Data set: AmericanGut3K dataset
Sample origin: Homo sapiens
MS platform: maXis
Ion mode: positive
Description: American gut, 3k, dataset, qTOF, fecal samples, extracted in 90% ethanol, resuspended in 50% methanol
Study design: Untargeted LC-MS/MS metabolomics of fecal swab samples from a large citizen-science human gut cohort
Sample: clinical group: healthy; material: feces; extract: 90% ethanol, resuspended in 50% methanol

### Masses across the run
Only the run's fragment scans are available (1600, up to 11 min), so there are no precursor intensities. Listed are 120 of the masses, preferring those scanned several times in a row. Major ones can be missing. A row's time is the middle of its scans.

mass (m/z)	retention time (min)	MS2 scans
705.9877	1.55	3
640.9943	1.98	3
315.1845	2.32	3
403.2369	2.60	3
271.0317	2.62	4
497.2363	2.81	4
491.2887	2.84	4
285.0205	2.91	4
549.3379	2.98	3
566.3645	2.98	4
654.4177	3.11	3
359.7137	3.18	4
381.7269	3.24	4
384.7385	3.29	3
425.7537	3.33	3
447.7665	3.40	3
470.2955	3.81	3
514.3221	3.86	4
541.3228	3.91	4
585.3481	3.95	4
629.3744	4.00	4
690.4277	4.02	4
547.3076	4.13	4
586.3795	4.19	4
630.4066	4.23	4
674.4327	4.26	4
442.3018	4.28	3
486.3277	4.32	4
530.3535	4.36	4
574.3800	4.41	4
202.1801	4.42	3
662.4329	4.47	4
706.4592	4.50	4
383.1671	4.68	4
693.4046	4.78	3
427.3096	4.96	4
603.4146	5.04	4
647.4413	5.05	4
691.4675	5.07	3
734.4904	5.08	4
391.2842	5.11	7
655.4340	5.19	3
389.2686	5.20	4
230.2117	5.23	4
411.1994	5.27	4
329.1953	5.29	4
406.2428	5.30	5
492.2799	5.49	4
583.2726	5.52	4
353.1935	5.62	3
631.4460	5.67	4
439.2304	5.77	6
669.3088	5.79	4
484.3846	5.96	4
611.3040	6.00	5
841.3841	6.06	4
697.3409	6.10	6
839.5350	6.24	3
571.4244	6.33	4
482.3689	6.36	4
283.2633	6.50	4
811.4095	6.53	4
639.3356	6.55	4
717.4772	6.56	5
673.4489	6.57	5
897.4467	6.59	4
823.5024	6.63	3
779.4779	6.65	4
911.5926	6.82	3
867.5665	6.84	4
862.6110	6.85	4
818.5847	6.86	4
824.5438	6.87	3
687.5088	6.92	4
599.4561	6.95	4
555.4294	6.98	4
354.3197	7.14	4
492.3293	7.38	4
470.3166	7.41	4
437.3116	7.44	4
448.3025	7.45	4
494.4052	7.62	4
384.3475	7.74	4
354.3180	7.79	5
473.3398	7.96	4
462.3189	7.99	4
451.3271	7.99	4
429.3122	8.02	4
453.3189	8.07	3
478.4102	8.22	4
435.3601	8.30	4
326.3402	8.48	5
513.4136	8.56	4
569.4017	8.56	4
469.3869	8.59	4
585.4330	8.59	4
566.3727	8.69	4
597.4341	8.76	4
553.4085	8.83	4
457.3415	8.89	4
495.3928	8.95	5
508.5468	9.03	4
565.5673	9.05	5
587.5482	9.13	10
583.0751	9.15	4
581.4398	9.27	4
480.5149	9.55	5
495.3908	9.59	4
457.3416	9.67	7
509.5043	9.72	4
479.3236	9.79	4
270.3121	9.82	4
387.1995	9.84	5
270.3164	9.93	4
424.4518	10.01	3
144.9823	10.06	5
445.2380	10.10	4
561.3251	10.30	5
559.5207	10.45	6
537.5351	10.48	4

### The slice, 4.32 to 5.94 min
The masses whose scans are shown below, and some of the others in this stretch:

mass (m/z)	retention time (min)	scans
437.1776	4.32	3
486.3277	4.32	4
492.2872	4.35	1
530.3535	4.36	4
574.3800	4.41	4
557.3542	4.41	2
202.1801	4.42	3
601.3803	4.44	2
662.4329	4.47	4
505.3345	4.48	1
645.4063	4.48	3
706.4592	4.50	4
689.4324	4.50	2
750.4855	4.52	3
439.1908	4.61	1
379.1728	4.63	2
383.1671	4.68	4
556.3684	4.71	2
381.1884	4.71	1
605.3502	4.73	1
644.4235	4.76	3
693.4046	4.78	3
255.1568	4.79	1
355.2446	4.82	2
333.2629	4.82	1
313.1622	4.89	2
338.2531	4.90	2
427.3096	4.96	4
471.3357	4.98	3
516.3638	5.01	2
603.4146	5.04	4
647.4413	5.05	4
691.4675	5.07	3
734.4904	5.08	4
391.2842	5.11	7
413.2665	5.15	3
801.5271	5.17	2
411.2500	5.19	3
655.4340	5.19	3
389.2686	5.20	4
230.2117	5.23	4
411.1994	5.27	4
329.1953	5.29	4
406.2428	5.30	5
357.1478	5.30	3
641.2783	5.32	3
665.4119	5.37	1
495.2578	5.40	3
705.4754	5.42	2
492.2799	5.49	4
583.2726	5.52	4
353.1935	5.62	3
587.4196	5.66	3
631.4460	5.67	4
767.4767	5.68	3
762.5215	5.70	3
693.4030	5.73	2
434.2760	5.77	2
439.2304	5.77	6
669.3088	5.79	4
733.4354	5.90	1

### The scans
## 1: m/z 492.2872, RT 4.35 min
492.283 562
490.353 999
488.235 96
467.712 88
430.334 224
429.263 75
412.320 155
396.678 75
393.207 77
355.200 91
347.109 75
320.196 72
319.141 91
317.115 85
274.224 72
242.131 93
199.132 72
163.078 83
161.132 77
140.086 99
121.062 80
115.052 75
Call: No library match. No formula scored well. Precursor loses HPO3 to 412.320. Fragments with one fitting formula: 161.132 C12H17+.

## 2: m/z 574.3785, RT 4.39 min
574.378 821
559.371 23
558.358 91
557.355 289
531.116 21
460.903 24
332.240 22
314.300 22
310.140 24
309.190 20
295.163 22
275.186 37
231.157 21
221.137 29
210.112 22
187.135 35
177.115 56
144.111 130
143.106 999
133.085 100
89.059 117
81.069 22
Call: [M+NH4]+ of C26H52O12; best candidate, uncertain: CCCCCC(=O)OCCOCCOCCOCCOCCOCCOCCOCCOCCOCCO. Likely class: Fatty Acyls.
Peaks: 89.059 C4H9O2+; 133.085 C6H13O3+; 143.106 C8H15O2+; 557.355 C26H53O12+; 574.378 C26H56NO12+ precursor
Possible structures for C26H52O12 [M+NH4]+ (probability): CCCCCC(=O)OCCOCCOCCOCCOCCOCCOCCOCCOCCOCCO 0.69; CCC(C)(C)C(=O)OCCOCCOCCOCCOCCOCCOCCOCCOCCOCCO 0.04; not listed 0.27

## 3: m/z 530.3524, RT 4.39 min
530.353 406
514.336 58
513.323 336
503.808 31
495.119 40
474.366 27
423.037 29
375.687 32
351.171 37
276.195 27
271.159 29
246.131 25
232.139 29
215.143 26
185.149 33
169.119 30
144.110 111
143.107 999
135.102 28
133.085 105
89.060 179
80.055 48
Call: [M+NH4]+ of C24H48O11; best candidate, uncertain: CCCCCC(=O)OCCOCCOCCOCCOCCOCCOCCOCCOCCO. Likely class: Fatty Acyls.
Peaks: 89.060 C4H9O2+; 133.085 C6H13O3+; 143.107 C8H15O2+; 513.323 C24H49O11+; 530.353 C24H52NO11+ precursor
Possible structures for C24H48O11 [M+NH4]+ (probability): CCCCCC(=O)OCCOCCOCCOCCOCCOCCOCCOCCOCCO 0.69; not listed 0.31

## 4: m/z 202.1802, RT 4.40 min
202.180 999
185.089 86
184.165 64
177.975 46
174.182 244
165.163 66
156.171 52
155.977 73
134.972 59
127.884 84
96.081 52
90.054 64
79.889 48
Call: Likely formula C11H23NO2 ([M+H]+, ion C11H24NO2+).

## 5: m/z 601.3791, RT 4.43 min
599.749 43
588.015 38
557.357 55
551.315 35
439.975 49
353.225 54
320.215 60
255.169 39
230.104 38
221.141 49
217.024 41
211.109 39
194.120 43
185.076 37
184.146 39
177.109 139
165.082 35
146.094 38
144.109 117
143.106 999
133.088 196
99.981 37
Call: Tentative composition C28H57O13+. A better scan would help confirm this.
Peaks: 143.106 C8H15O2+

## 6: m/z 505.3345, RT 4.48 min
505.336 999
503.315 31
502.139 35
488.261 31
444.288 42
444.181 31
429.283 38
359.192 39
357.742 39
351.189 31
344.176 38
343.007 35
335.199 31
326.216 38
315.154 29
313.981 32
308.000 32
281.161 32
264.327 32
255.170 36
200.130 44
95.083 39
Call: Tentative composition C26H49O9+. A better scan would help confirm this.

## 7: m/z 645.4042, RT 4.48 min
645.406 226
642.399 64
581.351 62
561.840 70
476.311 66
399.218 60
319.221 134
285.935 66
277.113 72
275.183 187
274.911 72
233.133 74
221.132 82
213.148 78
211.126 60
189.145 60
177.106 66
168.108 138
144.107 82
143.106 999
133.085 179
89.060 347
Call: Tentative composition C30H61O14+.
Peaks: 89.060 C4H9O2+; 133.085 C6H13O3+; 143.106 C8H15O2+; 213.148 C12H21O3+; 221.132 C17H17+; 233.133 C18H17+; 581.351 C28H53O12+; 645.406 C30H61O14+ precursor
Possible structures for C30H60O14 [M+H]+ (probability): CCCCCC(=O)OCCOCCOCCOCCOCCOCCOCCOCCOCCOCCOCCOCCO 0.14; not listed 0.86

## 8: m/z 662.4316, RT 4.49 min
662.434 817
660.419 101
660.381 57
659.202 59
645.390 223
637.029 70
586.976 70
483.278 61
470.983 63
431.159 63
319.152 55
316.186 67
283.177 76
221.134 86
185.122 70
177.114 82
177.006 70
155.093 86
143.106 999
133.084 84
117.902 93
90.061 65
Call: Composition C30H64NO14+; not identified further. A better scan would help confirm this.
Peaks: 143.106 C8H15O2+; 319.152 C18H23O5+; 662.434 C30H64NO14+ precursor

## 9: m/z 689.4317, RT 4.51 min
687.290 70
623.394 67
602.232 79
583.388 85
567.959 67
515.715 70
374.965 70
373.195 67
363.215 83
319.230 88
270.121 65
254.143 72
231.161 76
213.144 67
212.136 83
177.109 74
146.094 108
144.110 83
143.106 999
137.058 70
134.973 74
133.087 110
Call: Tentative composition C32H65O15+. This ion alone may not settle the call.
Peaks: 137.058 C8H9O2+; 143.106 C8H15O2+; 363.215 C21H31O5+

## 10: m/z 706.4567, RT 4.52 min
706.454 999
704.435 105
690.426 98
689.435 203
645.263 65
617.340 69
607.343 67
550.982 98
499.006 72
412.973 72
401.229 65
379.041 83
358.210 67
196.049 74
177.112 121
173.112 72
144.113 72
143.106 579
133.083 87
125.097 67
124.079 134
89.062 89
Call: Tentative composition C32H68NO15+. A better scan would help confirm this.

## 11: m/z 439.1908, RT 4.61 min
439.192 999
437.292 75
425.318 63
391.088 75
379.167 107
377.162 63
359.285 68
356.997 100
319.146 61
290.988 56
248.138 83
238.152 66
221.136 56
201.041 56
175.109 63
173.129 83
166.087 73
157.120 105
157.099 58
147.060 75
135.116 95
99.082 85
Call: Tentative composition C20H32NaO9+. A better scan would help confirm this.

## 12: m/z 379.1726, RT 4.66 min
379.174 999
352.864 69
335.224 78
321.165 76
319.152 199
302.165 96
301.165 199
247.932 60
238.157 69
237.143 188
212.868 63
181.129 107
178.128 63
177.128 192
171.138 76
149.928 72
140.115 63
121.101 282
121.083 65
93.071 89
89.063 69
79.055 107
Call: Composition C20H27O7+; not identified further. A better scan would help confirm this.

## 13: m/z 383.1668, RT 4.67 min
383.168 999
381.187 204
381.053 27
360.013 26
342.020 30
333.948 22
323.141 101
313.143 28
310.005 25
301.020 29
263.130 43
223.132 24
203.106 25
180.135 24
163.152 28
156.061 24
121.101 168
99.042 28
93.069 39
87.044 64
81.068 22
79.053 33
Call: Tentative composition C17H28NaO8+. A better scan would help confirm this.

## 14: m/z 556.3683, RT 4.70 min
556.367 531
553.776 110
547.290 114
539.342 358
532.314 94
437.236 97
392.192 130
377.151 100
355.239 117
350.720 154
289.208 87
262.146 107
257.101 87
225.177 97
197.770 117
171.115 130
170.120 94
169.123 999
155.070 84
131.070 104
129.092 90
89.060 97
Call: Tentative composition C26H54NO11+. This spectrum alone may not be enough to confirm it.

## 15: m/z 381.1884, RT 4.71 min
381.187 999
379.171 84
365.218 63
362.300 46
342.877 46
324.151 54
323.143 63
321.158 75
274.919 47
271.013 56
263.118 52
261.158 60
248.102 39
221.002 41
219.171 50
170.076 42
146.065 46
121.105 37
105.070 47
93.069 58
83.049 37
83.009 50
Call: Tentative composition C18H30NaO7+. A better scan would help confirm this.

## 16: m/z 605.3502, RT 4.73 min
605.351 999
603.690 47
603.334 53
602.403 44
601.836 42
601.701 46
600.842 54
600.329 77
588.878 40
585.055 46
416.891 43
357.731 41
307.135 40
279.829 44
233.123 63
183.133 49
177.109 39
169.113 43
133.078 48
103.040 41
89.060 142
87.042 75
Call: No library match. No formula scored well. Fragments with one fitting formula: 103.040 C4H7O3+, 89.060 C4H9O2+.

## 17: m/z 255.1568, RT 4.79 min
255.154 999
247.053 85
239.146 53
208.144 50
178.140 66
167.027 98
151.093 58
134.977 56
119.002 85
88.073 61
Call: Tentative composition C12H24NaO4+. A better scan would help confirm this.

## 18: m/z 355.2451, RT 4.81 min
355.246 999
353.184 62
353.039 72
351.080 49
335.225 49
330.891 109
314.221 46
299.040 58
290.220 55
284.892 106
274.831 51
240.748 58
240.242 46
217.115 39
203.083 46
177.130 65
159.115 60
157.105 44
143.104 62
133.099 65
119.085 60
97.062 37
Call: Tentative composition C18H36NaO5+. This ion alone may not settle the call.

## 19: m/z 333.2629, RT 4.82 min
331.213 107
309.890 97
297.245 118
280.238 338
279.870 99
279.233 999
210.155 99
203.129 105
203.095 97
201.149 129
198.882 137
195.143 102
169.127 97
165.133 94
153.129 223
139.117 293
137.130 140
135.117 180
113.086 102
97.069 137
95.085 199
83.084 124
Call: Tentative composition C18H37O5+. A better scan would help confirm this.

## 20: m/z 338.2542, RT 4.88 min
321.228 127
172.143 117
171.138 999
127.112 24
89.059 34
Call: [M+NH4]+ of C16H32O6; best candidate, uncertain: 2-[2-[2-(2-hydroxyethoxy)ethoxy]ethoxy]ethyl octanoate, CCCCCCCC(=O)OCCOCCOCCOCCO. Likely class: Fatty Acyls.
Peaks: 171.138 C10H19O2+; 321.228 C16H33O6+
Possible structures for C16H32O6 [M+NH4]+ (probability): 2-[2-[2-(2-hydroxyethoxy)ethoxy]ethoxy]ethyl octanoate, CCCCCCCC(=O)OCCOCCOCCOCCO 0.70; CCCCC(CC)C(=O)OCCOCCOCCOCCO 0.04; not listed 0.26

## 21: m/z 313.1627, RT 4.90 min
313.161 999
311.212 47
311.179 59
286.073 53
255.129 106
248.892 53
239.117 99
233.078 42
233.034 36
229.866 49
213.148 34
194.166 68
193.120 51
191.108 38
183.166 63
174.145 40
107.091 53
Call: Tentative composition C14H26NaO6+. A better scan would help confirm this.

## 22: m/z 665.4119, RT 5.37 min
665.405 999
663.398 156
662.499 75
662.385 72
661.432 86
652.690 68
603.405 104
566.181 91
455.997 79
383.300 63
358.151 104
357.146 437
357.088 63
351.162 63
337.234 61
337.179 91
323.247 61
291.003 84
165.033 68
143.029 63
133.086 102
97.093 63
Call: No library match. No formula scored well. Fragments with one fitting formula: 133.086 C6H13O3+.

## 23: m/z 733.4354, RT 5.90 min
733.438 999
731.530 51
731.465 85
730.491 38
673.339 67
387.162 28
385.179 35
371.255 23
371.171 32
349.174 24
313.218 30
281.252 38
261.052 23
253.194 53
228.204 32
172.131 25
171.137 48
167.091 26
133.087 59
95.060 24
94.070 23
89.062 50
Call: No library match. No formula scored well. Fragments with one fitting formula: 133.087 C6H13O3+, 95.060 C5H7N2+.

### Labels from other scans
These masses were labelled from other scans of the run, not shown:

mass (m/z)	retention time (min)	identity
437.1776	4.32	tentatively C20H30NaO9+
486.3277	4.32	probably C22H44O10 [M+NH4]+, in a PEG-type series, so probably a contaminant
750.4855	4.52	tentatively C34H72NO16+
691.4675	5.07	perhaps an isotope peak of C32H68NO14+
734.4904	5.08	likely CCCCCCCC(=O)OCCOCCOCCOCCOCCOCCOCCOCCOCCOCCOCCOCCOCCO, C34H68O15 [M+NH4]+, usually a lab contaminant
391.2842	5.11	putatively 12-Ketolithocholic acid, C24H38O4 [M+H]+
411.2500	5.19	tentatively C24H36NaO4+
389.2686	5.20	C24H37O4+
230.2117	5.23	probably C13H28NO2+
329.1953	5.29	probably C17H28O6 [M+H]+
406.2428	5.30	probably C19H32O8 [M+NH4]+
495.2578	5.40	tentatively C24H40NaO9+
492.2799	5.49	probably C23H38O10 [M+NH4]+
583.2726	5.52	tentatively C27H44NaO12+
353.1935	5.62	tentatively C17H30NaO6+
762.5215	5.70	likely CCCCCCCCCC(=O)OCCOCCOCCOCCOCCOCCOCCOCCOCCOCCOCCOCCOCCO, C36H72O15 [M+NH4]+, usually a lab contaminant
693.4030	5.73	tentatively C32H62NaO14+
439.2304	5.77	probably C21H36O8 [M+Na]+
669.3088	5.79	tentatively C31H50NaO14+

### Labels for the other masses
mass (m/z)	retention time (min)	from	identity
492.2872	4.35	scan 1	unknown
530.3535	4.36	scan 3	tentatively CCCCCC(=O)OCCOCCOCCOCCOCCOCCOCCOCCOCCO, C24H48O11 [M+NH4]+, usually a lab contaminant
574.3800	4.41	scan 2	tentatively CCCCCC(=O)OCCOCCOCCOCCOCCOCCOCCOCCOCCOCCO, C26H52O12 [M+NH4]+, usually a lab contaminant
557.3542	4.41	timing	probably [M+H]+ of the molecule that gives 574.3800 (tentatively CCCCCC(=O)OCCOCCOCCOCCOCCOCCOCCOCCOCCOCCO), usually a lab contaminant
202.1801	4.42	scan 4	probably C11H23NO2 [M+H]+
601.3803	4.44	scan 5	tentatively C28H57O13+
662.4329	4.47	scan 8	probably C30H64NO14+
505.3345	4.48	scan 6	tentatively C26H49O9+
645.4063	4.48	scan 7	tentatively C30H61O14+
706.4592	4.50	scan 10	tentatively C32H68NO15+
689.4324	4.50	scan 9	tentatively C32H65O15+
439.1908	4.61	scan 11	tentatively C20H32NaO9+
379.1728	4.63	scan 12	probably C20H27O7+
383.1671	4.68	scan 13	tentatively C17H28NaO8+
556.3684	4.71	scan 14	tentatively C26H54NO11+
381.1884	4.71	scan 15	tentatively C18H30NaO7+
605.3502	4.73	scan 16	unknown
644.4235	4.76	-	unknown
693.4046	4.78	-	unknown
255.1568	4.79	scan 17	tentatively C12H24NaO4+
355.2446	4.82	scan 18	tentatively C18H36NaO5+
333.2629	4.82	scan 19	tentatively C18H37O5+
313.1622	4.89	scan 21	tentatively C14H26NaO6+
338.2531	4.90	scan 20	tentatively 2-[2-[2-(2-hydroxyethoxy)ethoxy]ethoxy]ethyl octanoate, C16H32O6 [M+NH4]+, usually a lab contaminant
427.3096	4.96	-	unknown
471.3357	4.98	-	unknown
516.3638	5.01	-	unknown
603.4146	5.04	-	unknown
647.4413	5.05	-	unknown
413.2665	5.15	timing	probably [M+Na]+ of the molecule that gives 391.2842 (putatively 12-Ketolithocholic acid)
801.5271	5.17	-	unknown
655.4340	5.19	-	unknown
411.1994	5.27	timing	probably [M+Na]+ of the molecule that gives 406.2428 (C19H32O8)
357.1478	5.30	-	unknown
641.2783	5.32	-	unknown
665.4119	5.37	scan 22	unknown
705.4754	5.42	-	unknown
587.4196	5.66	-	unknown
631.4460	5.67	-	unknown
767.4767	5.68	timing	probably [M+Na]+ of the molecule that gives 762.5215 (C36H72O15), usually a lab contaminant
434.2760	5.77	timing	probably [M+NH4]+ of the molecule that gives 439.2304 (C21H36O8)
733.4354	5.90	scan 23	unknown

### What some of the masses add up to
- At 4.41 min, 2 masses probably come from one molecule, tentatively CCCCCC(=O)OCCOCCOCCOCCOCCOCCOCCOCCOCCOCCO (C26H52O12), usually a lab contaminant: 574.3800 [M+NH4]+ and 557.3542 [M+H]+.
- At 5.11 min, 2 masses probably come from one molecule, putatively 12-Ketolithocholic acid (C24H38O4): 391.2842 [M+H]+ and 413.2665 [M+Na]+.
- At 5.30 min, 2 masses probably come from one molecule, C19H32O8: 406.2428 [M+NH4]+ and 411.1994 [M+Na]+.
- At 5.70 min, 2 masses probably come from one molecule, likely CCCCCCCCCC(=O)OCCOCCOCCOCCOCCOCCOCCOCCOCCOCCOCCOCCOCCO (C36H72O15), usually a lab contaminant: 762.5215 [M+NH4]+ and 767.4767 [M+Na]+.
- At 5.77 min, 2 masses probably come from one molecule, C21H36O8: 439.2304 [M+Na]+ and 434.2760 [M+NH4]+.